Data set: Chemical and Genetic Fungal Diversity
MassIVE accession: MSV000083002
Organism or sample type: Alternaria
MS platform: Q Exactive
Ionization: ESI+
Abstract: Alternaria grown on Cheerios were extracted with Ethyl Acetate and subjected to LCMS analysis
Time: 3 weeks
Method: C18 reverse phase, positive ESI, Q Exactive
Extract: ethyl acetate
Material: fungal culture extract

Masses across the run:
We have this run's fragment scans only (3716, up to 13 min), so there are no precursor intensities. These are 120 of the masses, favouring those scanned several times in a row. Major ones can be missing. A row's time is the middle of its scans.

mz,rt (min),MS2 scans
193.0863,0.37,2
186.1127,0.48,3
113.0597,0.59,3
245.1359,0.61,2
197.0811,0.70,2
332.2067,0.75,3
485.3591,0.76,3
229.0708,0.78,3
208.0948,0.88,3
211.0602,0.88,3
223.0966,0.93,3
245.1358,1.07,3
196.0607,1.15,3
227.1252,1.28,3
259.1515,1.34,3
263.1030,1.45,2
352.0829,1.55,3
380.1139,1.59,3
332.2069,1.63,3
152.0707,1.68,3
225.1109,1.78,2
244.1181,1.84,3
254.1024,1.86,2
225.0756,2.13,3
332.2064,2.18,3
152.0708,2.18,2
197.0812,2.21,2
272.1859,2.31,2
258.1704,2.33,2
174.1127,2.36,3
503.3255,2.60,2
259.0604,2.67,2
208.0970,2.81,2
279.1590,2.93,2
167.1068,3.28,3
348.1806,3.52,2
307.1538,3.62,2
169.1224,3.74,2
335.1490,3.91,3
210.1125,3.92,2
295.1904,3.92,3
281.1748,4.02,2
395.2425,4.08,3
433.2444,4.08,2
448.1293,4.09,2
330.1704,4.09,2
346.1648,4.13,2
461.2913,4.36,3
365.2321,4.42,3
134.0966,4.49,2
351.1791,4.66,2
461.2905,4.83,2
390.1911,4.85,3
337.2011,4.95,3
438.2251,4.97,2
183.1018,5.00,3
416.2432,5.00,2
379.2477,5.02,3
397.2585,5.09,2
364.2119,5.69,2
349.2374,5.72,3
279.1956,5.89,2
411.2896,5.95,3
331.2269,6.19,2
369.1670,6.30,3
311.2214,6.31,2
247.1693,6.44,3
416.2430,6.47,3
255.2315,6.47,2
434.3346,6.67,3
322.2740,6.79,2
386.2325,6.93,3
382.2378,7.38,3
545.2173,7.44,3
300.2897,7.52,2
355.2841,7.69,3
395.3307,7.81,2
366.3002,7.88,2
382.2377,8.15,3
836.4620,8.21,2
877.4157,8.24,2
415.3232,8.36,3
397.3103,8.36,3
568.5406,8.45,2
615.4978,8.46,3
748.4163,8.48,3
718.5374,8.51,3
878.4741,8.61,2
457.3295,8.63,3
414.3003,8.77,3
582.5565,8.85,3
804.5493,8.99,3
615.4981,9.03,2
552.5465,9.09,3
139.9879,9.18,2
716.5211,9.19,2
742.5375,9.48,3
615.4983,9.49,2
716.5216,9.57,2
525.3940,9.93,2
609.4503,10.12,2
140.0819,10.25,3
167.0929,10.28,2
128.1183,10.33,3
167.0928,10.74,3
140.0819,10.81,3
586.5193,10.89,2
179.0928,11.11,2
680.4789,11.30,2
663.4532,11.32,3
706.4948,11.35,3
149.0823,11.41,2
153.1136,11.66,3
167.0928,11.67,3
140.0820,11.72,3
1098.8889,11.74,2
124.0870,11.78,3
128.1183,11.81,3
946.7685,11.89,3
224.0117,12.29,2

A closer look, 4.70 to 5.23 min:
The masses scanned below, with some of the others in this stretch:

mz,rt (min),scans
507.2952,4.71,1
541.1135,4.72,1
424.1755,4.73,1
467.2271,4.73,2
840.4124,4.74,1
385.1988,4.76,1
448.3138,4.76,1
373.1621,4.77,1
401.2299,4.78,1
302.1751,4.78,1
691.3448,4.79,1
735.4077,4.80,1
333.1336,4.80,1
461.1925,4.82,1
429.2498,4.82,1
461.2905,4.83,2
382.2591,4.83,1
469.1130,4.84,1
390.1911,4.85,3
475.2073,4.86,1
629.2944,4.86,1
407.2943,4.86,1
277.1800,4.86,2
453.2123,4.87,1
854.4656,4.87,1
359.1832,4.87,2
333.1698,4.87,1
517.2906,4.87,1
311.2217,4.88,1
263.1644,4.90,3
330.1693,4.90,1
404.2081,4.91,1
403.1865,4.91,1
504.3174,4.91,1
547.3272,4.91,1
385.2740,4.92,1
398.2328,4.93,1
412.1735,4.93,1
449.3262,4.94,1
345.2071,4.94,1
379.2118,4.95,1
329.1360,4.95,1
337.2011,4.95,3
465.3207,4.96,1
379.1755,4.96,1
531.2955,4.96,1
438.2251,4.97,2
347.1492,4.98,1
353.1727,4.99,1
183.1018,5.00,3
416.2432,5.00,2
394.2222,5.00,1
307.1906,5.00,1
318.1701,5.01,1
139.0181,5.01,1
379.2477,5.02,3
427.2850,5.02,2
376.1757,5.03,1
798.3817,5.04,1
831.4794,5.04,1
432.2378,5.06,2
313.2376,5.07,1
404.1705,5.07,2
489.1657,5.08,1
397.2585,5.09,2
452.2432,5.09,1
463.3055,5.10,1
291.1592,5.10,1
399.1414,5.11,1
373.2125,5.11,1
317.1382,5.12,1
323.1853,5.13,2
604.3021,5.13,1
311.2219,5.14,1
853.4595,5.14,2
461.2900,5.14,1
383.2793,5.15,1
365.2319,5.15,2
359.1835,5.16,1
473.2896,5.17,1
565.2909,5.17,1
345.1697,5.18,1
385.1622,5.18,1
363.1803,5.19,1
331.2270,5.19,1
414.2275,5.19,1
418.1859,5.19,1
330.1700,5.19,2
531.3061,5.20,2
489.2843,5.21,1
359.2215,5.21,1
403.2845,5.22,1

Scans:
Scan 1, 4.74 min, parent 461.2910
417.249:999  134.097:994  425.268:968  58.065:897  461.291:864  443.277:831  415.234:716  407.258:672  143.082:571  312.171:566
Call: Ion formula C27H41O6+; adduct and structure open. This scan alone may not settle the call.

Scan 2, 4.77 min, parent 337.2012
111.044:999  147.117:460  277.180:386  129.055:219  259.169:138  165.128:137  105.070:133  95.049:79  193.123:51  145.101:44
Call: Ion C19H29O5+, likely [M+H]+ of C19H28O5; structure open. (p = 0.84).
Fragment ions:
95.049 C6H7O+
105.070 C8H9+
111.044 C6H7O2+
129.055 C6H9O3+
145.101 C11H13+
165.128 C11H17O+
193.123 C12H17O2+
259.169 C17H23O2+ (C2H6O3 lost)
277.180 C17H25O3+ (C2H4O2 lost)

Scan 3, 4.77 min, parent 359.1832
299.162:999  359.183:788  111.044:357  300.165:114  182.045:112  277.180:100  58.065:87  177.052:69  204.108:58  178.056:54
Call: Comes out with scan 2, and the two masses fit one molecule, C19H28O5, as [M+H]+ there and [M+Na]+ here. The ion is then C19H28NaO5+.
Fragment ions:
111.044 C6H7O2+
177.052 C8H10NaO3+
277.180 C17H25O3+ (C2H3NaO2 lost)
299.162 C17H24NaO3+ (C2H4O2 lost)
359.183 C19H28NaO5+ (precursor)
Chance of each structure for C19H28O5 [M+Na]+:
C=C(C)C1CCC(C)C(=O)C1C(CCC=CC(=O)OC)OC(C)=O, p=0.17
other, p=0.83

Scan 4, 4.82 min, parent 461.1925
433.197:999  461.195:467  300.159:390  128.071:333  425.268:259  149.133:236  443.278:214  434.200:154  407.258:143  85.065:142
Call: Fragments with one fitting formula: 149.133 C11H17+, 128.071 C6H10NO2+, 85.065 C5H9O+. Candidate ion formulas, none certain: C23H29N2O8+, score 0.10. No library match.

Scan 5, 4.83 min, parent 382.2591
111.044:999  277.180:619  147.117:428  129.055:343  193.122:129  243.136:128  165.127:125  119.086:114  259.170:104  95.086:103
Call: Ion C21H36NO5+, likely [M+NH4]+ of C21H32O5; structure open. (p = 0.81).
Fragment ions:
95.086 C7H11+
111.044 C6H7O2+
119.086 C9H11+
129.055 C6H9O3+
165.127 C11H17O+
193.122 C12H17O2+
277.180 C17H25O3+

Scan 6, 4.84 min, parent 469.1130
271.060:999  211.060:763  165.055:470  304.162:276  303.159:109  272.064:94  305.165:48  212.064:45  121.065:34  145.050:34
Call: Ion C24H21O10+, likely [M+H]+ of C24H20O10; structure open. This scan alone may not settle the call. (p = 0.76).
Fragment ions:
165.055 C9H9O3+
211.060 C10H11O5+
271.060 C15H11O5+

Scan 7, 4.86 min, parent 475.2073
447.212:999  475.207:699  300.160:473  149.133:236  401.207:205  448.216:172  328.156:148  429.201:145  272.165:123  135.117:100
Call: Ion C24H31N2O8+, likely [M+H]+ of C24H30N2O8; structure open. (p = 0.83).
Fragment ions:
135.117 C10H15+
149.133 C11H17+
272.165 C17H22NO2+
300.160 C18H22NO3+
401.207 C22H29N2O5+ (C2H2O3 lost)
429.201 C23H29N2O6+ (CH2O2 lost)
447.212 C23H31N2O7+ (CO lost)
475.207 C24H31N2O8+ (precursor)

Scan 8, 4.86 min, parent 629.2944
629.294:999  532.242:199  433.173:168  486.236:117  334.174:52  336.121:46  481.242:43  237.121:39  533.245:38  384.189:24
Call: Ion C33H42N4NaO7+, likely [M+Na]+ of C33H42N4O7; structure open. (p = 0.99). Likely class: Carboxylic acids and derivatives.
Fragment ions:
237.121 C10H18N2NaO3+
334.174 C15H25N3NaO4+
336.121 C18H19NNaO4+
384.189 C19H27N3NaO4+
481.242 C24H34N4NaO5+
486.236 C27H33N3NaO4+
532.242 C28H35N3NaO6+ (C5H7NO lost)
629.294 C33H42N4NaO7+ (precursor)

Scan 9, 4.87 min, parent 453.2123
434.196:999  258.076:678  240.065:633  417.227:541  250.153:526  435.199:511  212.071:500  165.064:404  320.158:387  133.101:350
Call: No confident formula. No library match.

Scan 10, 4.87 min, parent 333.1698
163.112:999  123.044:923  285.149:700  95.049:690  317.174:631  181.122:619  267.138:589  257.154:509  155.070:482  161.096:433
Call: Ion formula probably C19H25O5+. (p = 0.88).
Fragment ions:
95.049 C6H7O+
123.044 C7H7O2+
155.070 C8H11O3+
161.096 C11H13O+
163.112 C11H15O+
181.122 C11H17O2+
257.154 C17H21O2+ (C2H4O3 lost)
267.138 C18H19O2+
285.149 C18H21O3+ (CH4O2 lost)

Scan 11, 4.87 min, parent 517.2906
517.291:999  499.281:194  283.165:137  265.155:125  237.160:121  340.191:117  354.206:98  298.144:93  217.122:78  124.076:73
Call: Ion C28H41N2O7+, likely [M+H]+ of C28H40N2O7; structure open. (p = 0.79).
Fragment ions:
124.076 C7H10NO+
217.122 C14H17O2+
237.160 C13H21N2O2+
265.155 C14H21N2O3+
283.165 C14H23N2O4+
298.144 C18H20NO3+
340.191 C21H26NO3+
354.206 C22H28NO3+
499.281 C28H39N2O6+ (H2O lost)
517.291 C28H41N2O7+ (precursor)

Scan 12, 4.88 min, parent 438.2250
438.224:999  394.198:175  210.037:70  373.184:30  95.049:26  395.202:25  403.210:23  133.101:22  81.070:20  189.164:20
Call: Ion C24H33NNaO5+, likely [M+Na]+ of C24H33NO5; structure open. (p = 0.90).
Fragment ions:
81.070 C6H9+
95.049 C6H7O+
189.164 C14H21+
210.037 C7H9NNaO5+
394.198 C22H29NNaO4+ (C2H4O lost)
438.224 C24H33NNaO5+ (precursor)

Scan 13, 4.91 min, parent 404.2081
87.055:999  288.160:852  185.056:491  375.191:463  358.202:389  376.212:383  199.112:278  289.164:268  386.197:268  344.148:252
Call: Ion C22H30NO6+, likely [M+H]+ of C22H29NO6; structure open. This scan alone may not settle the call. (p = 0.75).
Fragment ions:
199.112 C14H15O+
288.160 C17H22NO3+
344.148 C19H22NO5+ (C3H8O lost)
358.202 C21H28NO4+ (CH2O2 lost)
376.212 C21H30NO5+ (CO lost)
386.197 C22H28NO5+ (H2O lost)

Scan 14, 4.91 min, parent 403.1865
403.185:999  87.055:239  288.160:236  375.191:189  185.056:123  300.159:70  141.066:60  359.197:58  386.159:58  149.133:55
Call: Ion C21H27N2O6+, likely [M+H]+ of C21H26N2O6; structure open. (p = 0.83).
Fragment ions:
87.055 C3H7N2O+
141.066 C6H9N2O2+
149.133 C11H17+
185.056 C7H9N2O4+
288.160 C17H22NO3+
300.159 C18H22NO3+
359.197 C20H27N2O4+ (CO2 lost)
375.191 C20H27N2O5+ (CO lost)
386.159 C21H24NO6+ (NH3 lost)
403.185 C21H27N2O6+ (precursor)

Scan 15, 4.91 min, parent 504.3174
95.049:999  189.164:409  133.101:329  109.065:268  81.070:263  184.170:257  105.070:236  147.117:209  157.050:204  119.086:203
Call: Ion formula C25H46NO9+; adduct and structure open. Another ion of the same compound would help confirm this. (p = 0.96).
Fragment ions:
81.070 C6H9+
95.049 C6H7O+
105.070 C8H9+
109.065 C7H9O+
119.086 C9H11+
157.050 C7H9O4+
184.170 C11H22NO+
189.164 C14H21+

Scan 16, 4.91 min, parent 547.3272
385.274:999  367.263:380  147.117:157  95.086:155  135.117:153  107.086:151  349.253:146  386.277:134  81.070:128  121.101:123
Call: Ion C31H47O8+, likely [M+H]+ of C31H46O8; structure open. (p = 0.85).
Fragment ions:
81.070 C6H9+
95.086 C7H11+
107.086 C8H11+
135.117 C10H15+
349.253 C25H33O+
367.263 C25H35O2+
385.274 C25H37O3+

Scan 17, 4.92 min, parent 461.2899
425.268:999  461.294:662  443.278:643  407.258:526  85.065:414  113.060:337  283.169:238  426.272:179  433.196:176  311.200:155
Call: Neutral losses: 2 H2O to 425.268, 3 H2O to 407.258. Fragments with one fitting formula: 113.060 C6H9O2+, 85.065 C5H9O+. No confident formula. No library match.

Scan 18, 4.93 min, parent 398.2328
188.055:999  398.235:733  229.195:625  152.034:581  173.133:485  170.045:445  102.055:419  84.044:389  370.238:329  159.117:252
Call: Ion C24H32NO4+, likely [M+H]+ of C24H31NO4; structure open. (p = 0.92). Likely class: Pyrrolines.
Fragment ions:
84.044 C4H6NO+
102.055 C4H8NO2+
152.034 C7H6NO3+
159.117 C12H15+
170.045 C7H8NO4+
173.133 C13H17+
229.195 C17H25+
370.238 C23H32NO3+ (CO lost)
398.235 C24H32NO4+ (precursor)
Chance of each structure for C24H31NO4 [M+H]+:
Altercrasin E, CC=CC1C=C2C=CC3CC(C)CCC3C2(C)C(=O)C12C(=O)NC(C(C)O)C2=O, p=0.15
CC=CC=CC1C=CC2CC(C)C=CC2C1(C)C(O)=C1C(=O)NC(C(C)O)C1=O (in silico), p=0.10
other, p=0.75

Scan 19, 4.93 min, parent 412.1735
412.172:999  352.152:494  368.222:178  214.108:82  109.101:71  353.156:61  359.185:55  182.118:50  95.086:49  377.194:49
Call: Ion C21H27NNaO6+, likely [M+Na]+ of C21H27NO6; structure open. Another ion of the same compound would help confirm this. (p = 0.76).
Fragment ions:
95.086 C7H11+
109.101 C8H13+
182.118 C10H16NO2+
214.108 C10H16NO4+
352.152 C19H23NNaO4+ (C2H4O2 lost)
359.185 C21H27O5+ (NNaO lost)
412.172 C21H27NNaO6+ (precursor)

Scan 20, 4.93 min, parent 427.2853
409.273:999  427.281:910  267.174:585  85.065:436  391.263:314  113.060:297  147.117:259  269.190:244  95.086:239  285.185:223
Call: Candidate ion formulas, none certain: C27H39O4+, score 0.84. If C27H39O4+: fragments: 409.273 C27H37O3+, 391.263 C27H35O2+, 285.185 C19H25O2+, 269.190 C19H25O+, 267.174 C19H23O+, 113.060 C6H9O2+, 95.086 C7H11+, 85.065 C5H9O+. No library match. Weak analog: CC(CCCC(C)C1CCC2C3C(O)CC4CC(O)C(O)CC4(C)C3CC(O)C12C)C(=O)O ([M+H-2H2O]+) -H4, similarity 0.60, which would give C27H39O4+.

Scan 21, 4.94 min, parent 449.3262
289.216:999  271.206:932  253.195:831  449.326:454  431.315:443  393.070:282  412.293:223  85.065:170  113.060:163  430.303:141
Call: Ion formula probably C27H45O5+. This scan alone may not settle the call. (p = 0.76).
Fragment ions:
85.065 C5H9O+
113.060 C6H9O2+
271.206 C19H27O+
289.216 C19H29O2+
431.315 C27H43O4+ (H2O lost)
449.326 C27H45O5+ (precursor)
Chance of each structure for C27H44O5 [M+H]+:
CC1C2C(CC3C4CCC5CC(O)CC(O)C5(C)C4CCC32C)OC12CCC(C)(O)CO2, p=0.06
Paniculogenin, CC1COC2(OC3CC4C5CC(O)C6CC(O)CCC6(C)C5CCC4(C)C3C2C)C(O)C1, p=0.05
Asperagenin, CC1C2C(CC3C4CC(O)C5CC(O)CCC5(C)C4CCC32C)OC12CCC(C)(O)CO2, p=0.03
other, p=0.86

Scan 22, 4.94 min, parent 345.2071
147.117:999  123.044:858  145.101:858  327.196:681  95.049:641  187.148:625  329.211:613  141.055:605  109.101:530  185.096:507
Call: Neutral losses: H2O to 327.196. Candidate ion formulas, none certain: C21H29O4+, score 0.81. If C21H29O4+: assigned ions: 327.196 C21H27O3+, 187.148 C14H19+, 185.096 C13H13O+, 145.101 C11H13+, 141.055 C7H9O3+, 123.044 C7H7O2+, 109.101 C8H13+, 95.049 C6H7O+. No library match. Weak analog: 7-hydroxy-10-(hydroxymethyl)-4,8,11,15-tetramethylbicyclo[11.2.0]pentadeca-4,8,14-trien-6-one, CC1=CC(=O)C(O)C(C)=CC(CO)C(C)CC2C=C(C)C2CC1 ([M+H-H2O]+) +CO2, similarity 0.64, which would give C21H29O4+.

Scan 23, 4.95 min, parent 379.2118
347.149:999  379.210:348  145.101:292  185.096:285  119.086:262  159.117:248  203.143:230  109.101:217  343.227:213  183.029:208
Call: Ion formula probably C21H31O6+. (p = 0.67).
Fragment ions:
109.101 C8H13+
119.086 C9H11+
145.101 C11H13+
159.117 C12H15+
183.029 C8H7O5+
185.096 C13H13O+
203.143 C14H19O+
379.210 C21H31O6+ (precursor)

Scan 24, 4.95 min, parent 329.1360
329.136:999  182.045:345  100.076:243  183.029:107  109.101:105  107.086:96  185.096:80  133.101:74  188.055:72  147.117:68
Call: Ion formula probably C17H22NaO5+. Another ion of the same compound would help confirm this. (p = 0.88).
Fragment ions:
107.086 C8H11+
109.101 C8H13+
183.029 C8H7O5+
185.096 C13H13O+
329.136 C17H22NaO5+ (precursor)

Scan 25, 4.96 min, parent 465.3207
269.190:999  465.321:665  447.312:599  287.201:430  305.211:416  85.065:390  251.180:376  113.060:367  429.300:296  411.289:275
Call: Ion C27H45O6+, likely [M+H]+ of C27H44O6; structure open. (p = 0.82).
Fragment ions:
85.065 C5H9O+
113.060 C6H9O2+
251.180 C19H23+
287.201 C19H27O2+
305.211 C19H29O3+
411.289 C27H39O3+ (3 H2O lost)
429.300 C27H41O4+ (2 H2O lost)
447.312 C27H43O5+ (H2O lost)
465.321 C27H45O6+ (precursor)

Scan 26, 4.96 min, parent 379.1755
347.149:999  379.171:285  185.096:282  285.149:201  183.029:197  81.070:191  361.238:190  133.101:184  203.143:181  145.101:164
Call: Ion formula probably C20H27O7+. (p = 0.84).
Fragment ions:
81.070 C6H9+
145.101 C11H13+
183.029 C8H7O5+
185.096 C13H13O+
203.143 C14H19O+
285.149 C18H21O3+ (C2H6O4 lost)
347.149 C19H23O6+ (CH4O lost)

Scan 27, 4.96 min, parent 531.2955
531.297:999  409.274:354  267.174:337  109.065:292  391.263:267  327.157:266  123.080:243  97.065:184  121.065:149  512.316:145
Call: Fragments with one fitting formula: 123.080 C8H11O+, 121.065 C8H9O+, 109.065 C7H9O+, 97.065 C6H9O+. Candidate ion formulas, none certain: C31H39N4O4+, score 0.08. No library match.

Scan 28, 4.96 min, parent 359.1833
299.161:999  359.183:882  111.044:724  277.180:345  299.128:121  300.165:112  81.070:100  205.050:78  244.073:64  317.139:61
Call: Elutes with scan 2, and together they fit one molecule, C19H28O5, as [M+H]+ there and [M+Na]+ here. That would make the ion C19H28NaO5+.
Fragment ions:
81.070 C6H9+
111.044 C6H7O2+
205.050 C11H9O4+
277.180 C17H25O3+ (C2H3NaO2 lost)
299.161 C17H24NaO3+ (C2H4O2 lost)
359.183 C19H28NaO5+ (precursor)

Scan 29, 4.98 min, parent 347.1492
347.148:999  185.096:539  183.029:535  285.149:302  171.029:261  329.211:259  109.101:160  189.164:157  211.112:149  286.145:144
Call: Ion formula C19H23O6+; adduct and structure open. (p = 0.92).
Fragment ions:
109.101 C8H13+
171.029 C7H7O5+
183.029 C8H7O5+
185.096 C13H13O+
211.112 C15H15O+
285.149 C18H21O3+ (CH2O3 lost)
347.148 C19H23O6+ (precursor)

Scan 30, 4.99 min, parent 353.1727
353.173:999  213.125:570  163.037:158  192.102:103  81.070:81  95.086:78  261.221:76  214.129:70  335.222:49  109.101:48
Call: Ion C20H26NaO4+, likely [M+Na]+ of C20H26O4; structure open. (p = 0.94).
Fragment ions:
81.070 C6H9+
95.086 C7H11+
109.101 C8H13+
163.037 C7H8NaO3+
213.125 C13H18NaO+
353.173 C20H26NaO4+ (precursor)

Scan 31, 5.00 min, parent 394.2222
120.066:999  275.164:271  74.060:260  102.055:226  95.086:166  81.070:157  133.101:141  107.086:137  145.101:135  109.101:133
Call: Ion C21H32NO6+, likely [M+H]+ of C21H31NO6; structure open. (p = 0.84).
Fragment ions:
74.060 C3H8NO+
81.070 C6H9+
95.086 C7H11+
102.055 C4H8NO2+
107.086 C8H11+
109.101 C8H13+
120.066 C4H10NO3+
145.101 C11H13+
275.164 C17H23O3+

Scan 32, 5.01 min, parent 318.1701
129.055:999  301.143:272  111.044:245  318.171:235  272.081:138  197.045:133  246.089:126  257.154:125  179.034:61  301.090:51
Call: Ion C18H24NO4+, likely [M+NH4]+ of C18H20O4; structure open. (p = 0.85).
Fragment ions:
111.044 C6H7O2+
129.055 C6H9O3+
179.034 C9H7O4+
246.089 C14H14O4+•
257.154 C17H21O2+ (CH3NO2 lost)
301.143 C18H21O4+ (NH3 lost)
318.171 C18H24NO4+ (precursor)

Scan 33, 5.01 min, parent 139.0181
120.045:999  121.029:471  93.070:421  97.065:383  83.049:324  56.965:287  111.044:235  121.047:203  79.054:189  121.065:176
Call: Reads as calcium adduct ion (CaC4H7N2O+). This scan alone may not settle the call. (p = 0.77)

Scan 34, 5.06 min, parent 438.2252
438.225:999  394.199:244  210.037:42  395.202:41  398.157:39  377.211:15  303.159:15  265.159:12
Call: Ion C24H33NNaO5+, likely [M+Na]+ of C24H33NO5; structure open. (p = 0.93).
Fragment ions:
210.037 C7H9NNaO5+
265.159 C19H21O+
303.159 C18H23O4+
394.199 C22H29NNaO4+ (C2H4O lost)
438.225 C24H33NNaO5+ (precursor)

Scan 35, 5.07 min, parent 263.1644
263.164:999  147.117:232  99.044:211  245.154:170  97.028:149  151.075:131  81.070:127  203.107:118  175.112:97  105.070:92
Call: Ion formula C16H23O3+; adduct and structure open. (p = 0.99).
Fragment ions:
81.070 C6H9+
97.028 C5H5O2+
99.044 C5H7O2+
105.070 C8H9+
151.075 C9H11O2+
175.112 C12H15O+ (C4H8O2 lost)
203.107 C13H15O2+ (C3H8O lost)
245.154 C16H21O2+ (H2O lost)
263.164 C16H23O3+ (precursor)

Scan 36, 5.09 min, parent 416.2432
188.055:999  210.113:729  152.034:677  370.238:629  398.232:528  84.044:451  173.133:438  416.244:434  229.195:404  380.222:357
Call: This mass peaks at the same time as that of scan 12, and together they fit one molecule, C24H33NO5, as [M+Na]+ there and [M+H]+ here. The ion is then C24H34NO5+.
Fragment ions:
84.044 C4H6NO+
152.034 C7H6NO3+
173.133 C13H17+
188.055 C7H10NO5+
210.113 C11H16NO3+
229.195 C17H25+
370.238 C23H32NO3+ (CH2O2 lost)
380.222 C24H30NO3+ (2 H2O lost)
398.232 C24H32NO4+ (H2O lost)
416.244 C24H34NO5+ (precursor)

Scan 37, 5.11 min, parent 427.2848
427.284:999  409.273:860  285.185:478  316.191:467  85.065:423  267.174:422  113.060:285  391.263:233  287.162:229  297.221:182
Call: Ion formula C27H39O4+; adduct and structure open. (p = 0.99). Likely class: Steroids and steroid derivatives.
Fragment ions:
85.065 C5H9O+
113.060 C6H9O2+
267.174 C19H23O+
285.185 C19H25O2+
297.221 C21H29O+
391.263 C27H35O2+ (2 H2O lost)
409.273 C27H37O3+ (H2O lost)
427.284 C27H39O4+ (precursor)

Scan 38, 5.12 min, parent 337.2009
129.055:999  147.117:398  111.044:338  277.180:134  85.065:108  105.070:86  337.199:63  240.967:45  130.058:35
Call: Ion formula probably C19H29O5+. (p = 0.77).
Fragment ions:
85.065 C5H9O+
105.070 C8H9+
111.044 C6H7O2+
129.055 C6H9O3+
277.180 C17H25O3+ (C2H4O2 lost)
337.199 C19H29O5+ (precursor)

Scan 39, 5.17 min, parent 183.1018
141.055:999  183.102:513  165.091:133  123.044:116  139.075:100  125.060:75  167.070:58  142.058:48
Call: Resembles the [M+H]+ spectrum of 2-Methyl-5-(prop-1-en-2-yl)cyclohex-3-enone (C=C(C)C1C=CC(C)C(=O)C1, m/z 151.1117); the precursor differs by +O2. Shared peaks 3, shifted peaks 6. That gives C10H14O3 ([M+H]+). Probably two more oxygens; the site is not known. The scaffold is a hypothesis.
Fragment ions:
123.044 C7H7O2+ (C3H8O lost)
125.060 C7H9O2+ (C3H6O lost)
139.075 C8H11O2+ (C2H4O lost)
141.055 C7H9O3+ (C3H6 lost)
165.091 C10H13O2+ (H2O lost)
183.102 C10H15O3+ (precursor)

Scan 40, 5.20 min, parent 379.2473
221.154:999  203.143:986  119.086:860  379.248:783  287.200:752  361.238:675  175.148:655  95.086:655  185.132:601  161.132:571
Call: Ion formula C22H35O5+; adduct and structure open. (p = 1.00).
Fragment ions:
95.086 C7H11+
119.086 C9H11+
161.132 C12H17+
175.148 C13H19+
185.132 C14H17+
203.143 C14H19O+
221.154 C14H21O2+
287.200 C19H27O2+ (C3H8O3 lost)
361.238 C22H33O4+ (H2O lost)
379.248 C22H35O5+ (precursor)

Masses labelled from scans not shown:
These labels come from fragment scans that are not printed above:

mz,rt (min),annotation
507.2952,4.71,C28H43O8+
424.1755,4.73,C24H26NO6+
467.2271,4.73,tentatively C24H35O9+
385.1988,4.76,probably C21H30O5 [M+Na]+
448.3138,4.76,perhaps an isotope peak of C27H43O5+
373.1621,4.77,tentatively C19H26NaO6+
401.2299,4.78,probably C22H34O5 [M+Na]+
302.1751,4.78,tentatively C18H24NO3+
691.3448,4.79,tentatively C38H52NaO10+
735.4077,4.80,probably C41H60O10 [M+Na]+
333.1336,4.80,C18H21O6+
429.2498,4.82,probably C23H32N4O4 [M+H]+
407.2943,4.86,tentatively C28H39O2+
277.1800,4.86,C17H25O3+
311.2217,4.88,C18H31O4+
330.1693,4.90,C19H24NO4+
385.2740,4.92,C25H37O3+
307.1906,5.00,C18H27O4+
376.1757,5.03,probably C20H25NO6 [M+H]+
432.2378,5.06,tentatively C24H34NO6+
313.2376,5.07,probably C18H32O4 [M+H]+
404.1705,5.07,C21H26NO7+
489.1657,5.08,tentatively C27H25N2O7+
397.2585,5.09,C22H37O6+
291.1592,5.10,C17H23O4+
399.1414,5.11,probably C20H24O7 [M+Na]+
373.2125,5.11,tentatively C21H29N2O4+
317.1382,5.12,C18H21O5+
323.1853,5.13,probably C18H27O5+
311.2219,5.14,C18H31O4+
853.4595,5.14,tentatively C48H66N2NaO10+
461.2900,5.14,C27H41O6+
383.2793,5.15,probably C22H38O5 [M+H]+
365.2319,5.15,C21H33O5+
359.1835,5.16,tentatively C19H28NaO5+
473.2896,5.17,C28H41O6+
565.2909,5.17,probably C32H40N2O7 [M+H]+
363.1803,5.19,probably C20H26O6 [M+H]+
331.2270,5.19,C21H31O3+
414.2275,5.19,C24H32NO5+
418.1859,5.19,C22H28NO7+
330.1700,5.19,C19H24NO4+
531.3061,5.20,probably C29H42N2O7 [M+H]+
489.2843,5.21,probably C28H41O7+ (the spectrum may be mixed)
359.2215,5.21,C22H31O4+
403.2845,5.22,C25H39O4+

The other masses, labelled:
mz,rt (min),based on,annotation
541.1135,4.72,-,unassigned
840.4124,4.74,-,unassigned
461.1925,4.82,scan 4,unassigned
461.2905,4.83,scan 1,probably C27H41O6+
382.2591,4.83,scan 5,probably C21H32O5 [M+NH4]+
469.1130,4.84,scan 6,probably C24H20O10 [M+H]+
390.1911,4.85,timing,probably [M+H]+ of the molecule that gives 412.1735 (C21H27NO6)
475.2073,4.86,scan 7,probably C24H30N2O8 [M+H]+
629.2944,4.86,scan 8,probably C33H42N4O7 [M+Na]+
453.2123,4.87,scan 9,unassigned
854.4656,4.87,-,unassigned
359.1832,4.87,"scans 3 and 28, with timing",probably [M+Na]+ of the molecule that gives 337.2011 (C19H28O5)
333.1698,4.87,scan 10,tentatively C19H25O5+
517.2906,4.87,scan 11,probably C28H40N2O7 [M+H]+
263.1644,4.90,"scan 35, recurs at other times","C16H23O3+ (perhaps background, or a peak's tail)"
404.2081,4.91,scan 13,probably C22H29NO6 [M+H]+
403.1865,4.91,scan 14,probably C21H26N2O6 [M+H]+
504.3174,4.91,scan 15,probably C25H46NO9+
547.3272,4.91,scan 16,probably C31H46O8 [M+H]+
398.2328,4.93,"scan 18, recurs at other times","probably C24H31NO4 [M+H]+ (perhaps background, or a peak's tail)"
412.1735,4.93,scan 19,probably C21H27NO6 [M+Na]+
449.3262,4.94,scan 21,tentatively C27H45O5+
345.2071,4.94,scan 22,unassigned
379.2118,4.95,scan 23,tentatively C21H31O6+
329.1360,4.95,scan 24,tentatively C17H22NaO5+
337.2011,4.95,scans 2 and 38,probably C19H28O5 [M+H]+
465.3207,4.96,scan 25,probably C27H44O6 [M+H]+
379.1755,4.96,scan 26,tentatively C20H27O7+
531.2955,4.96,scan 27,unassigned
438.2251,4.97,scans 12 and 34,probably C24H33NO5 [M+Na]+
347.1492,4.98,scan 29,C19H23O6+
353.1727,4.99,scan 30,probably C20H26O4 [M+Na]+
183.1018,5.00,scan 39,probably C10H14O3 [M+H]+
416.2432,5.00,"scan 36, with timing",probably [M+H]+ of the molecule that gives 438.2251 (C24H33NO5)
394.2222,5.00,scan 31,probably C21H31NO6 [M+H]+
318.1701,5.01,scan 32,probably C18H20O4 [M+NH4]+
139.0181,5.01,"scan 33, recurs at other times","probably a calcium adduct ion (perhaps background, or a peak's tail)"
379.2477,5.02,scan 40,C22H35O5+
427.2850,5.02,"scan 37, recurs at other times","C27H39O4+ (perhaps background, or a peak's tail)"
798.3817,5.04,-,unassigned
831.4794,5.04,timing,probably [2M+H]+ of the molecule that gives 438.2251 (C24H33NO5)
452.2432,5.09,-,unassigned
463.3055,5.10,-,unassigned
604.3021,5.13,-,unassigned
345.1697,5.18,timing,probably [M+H-H2O]+ of the molecule that gives 363.1803 (C20H26O6)
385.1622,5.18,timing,probably [M+Na]+ of the molecule that gives 363.1803 (C20H26O6)

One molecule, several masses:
- At 4.93 min, 2 masses probably come from one molecule, C21H27NO6: 412.1735 [M+Na]+ and 390.1911 [M+H]+.
- At 4.95 min, 2 masses probably come from one molecule, C19H28O5: 337.2011 [M+H]+ and 359.1832 [M+Na]+.
- At 4.97 min, 3 masses probably come from one molecule, C24H33NO5: 438.2251 [M+Na]+, 416.2432 [M+H]+ and 831.4794 [2M+H]+.
- At 5.19 min, 3 masses probably come from one molecule, C20H26O6: 363.1803 [M+H]+, 385.1622 [M+Na]+ and 345.1697 [M+H-H2O]+.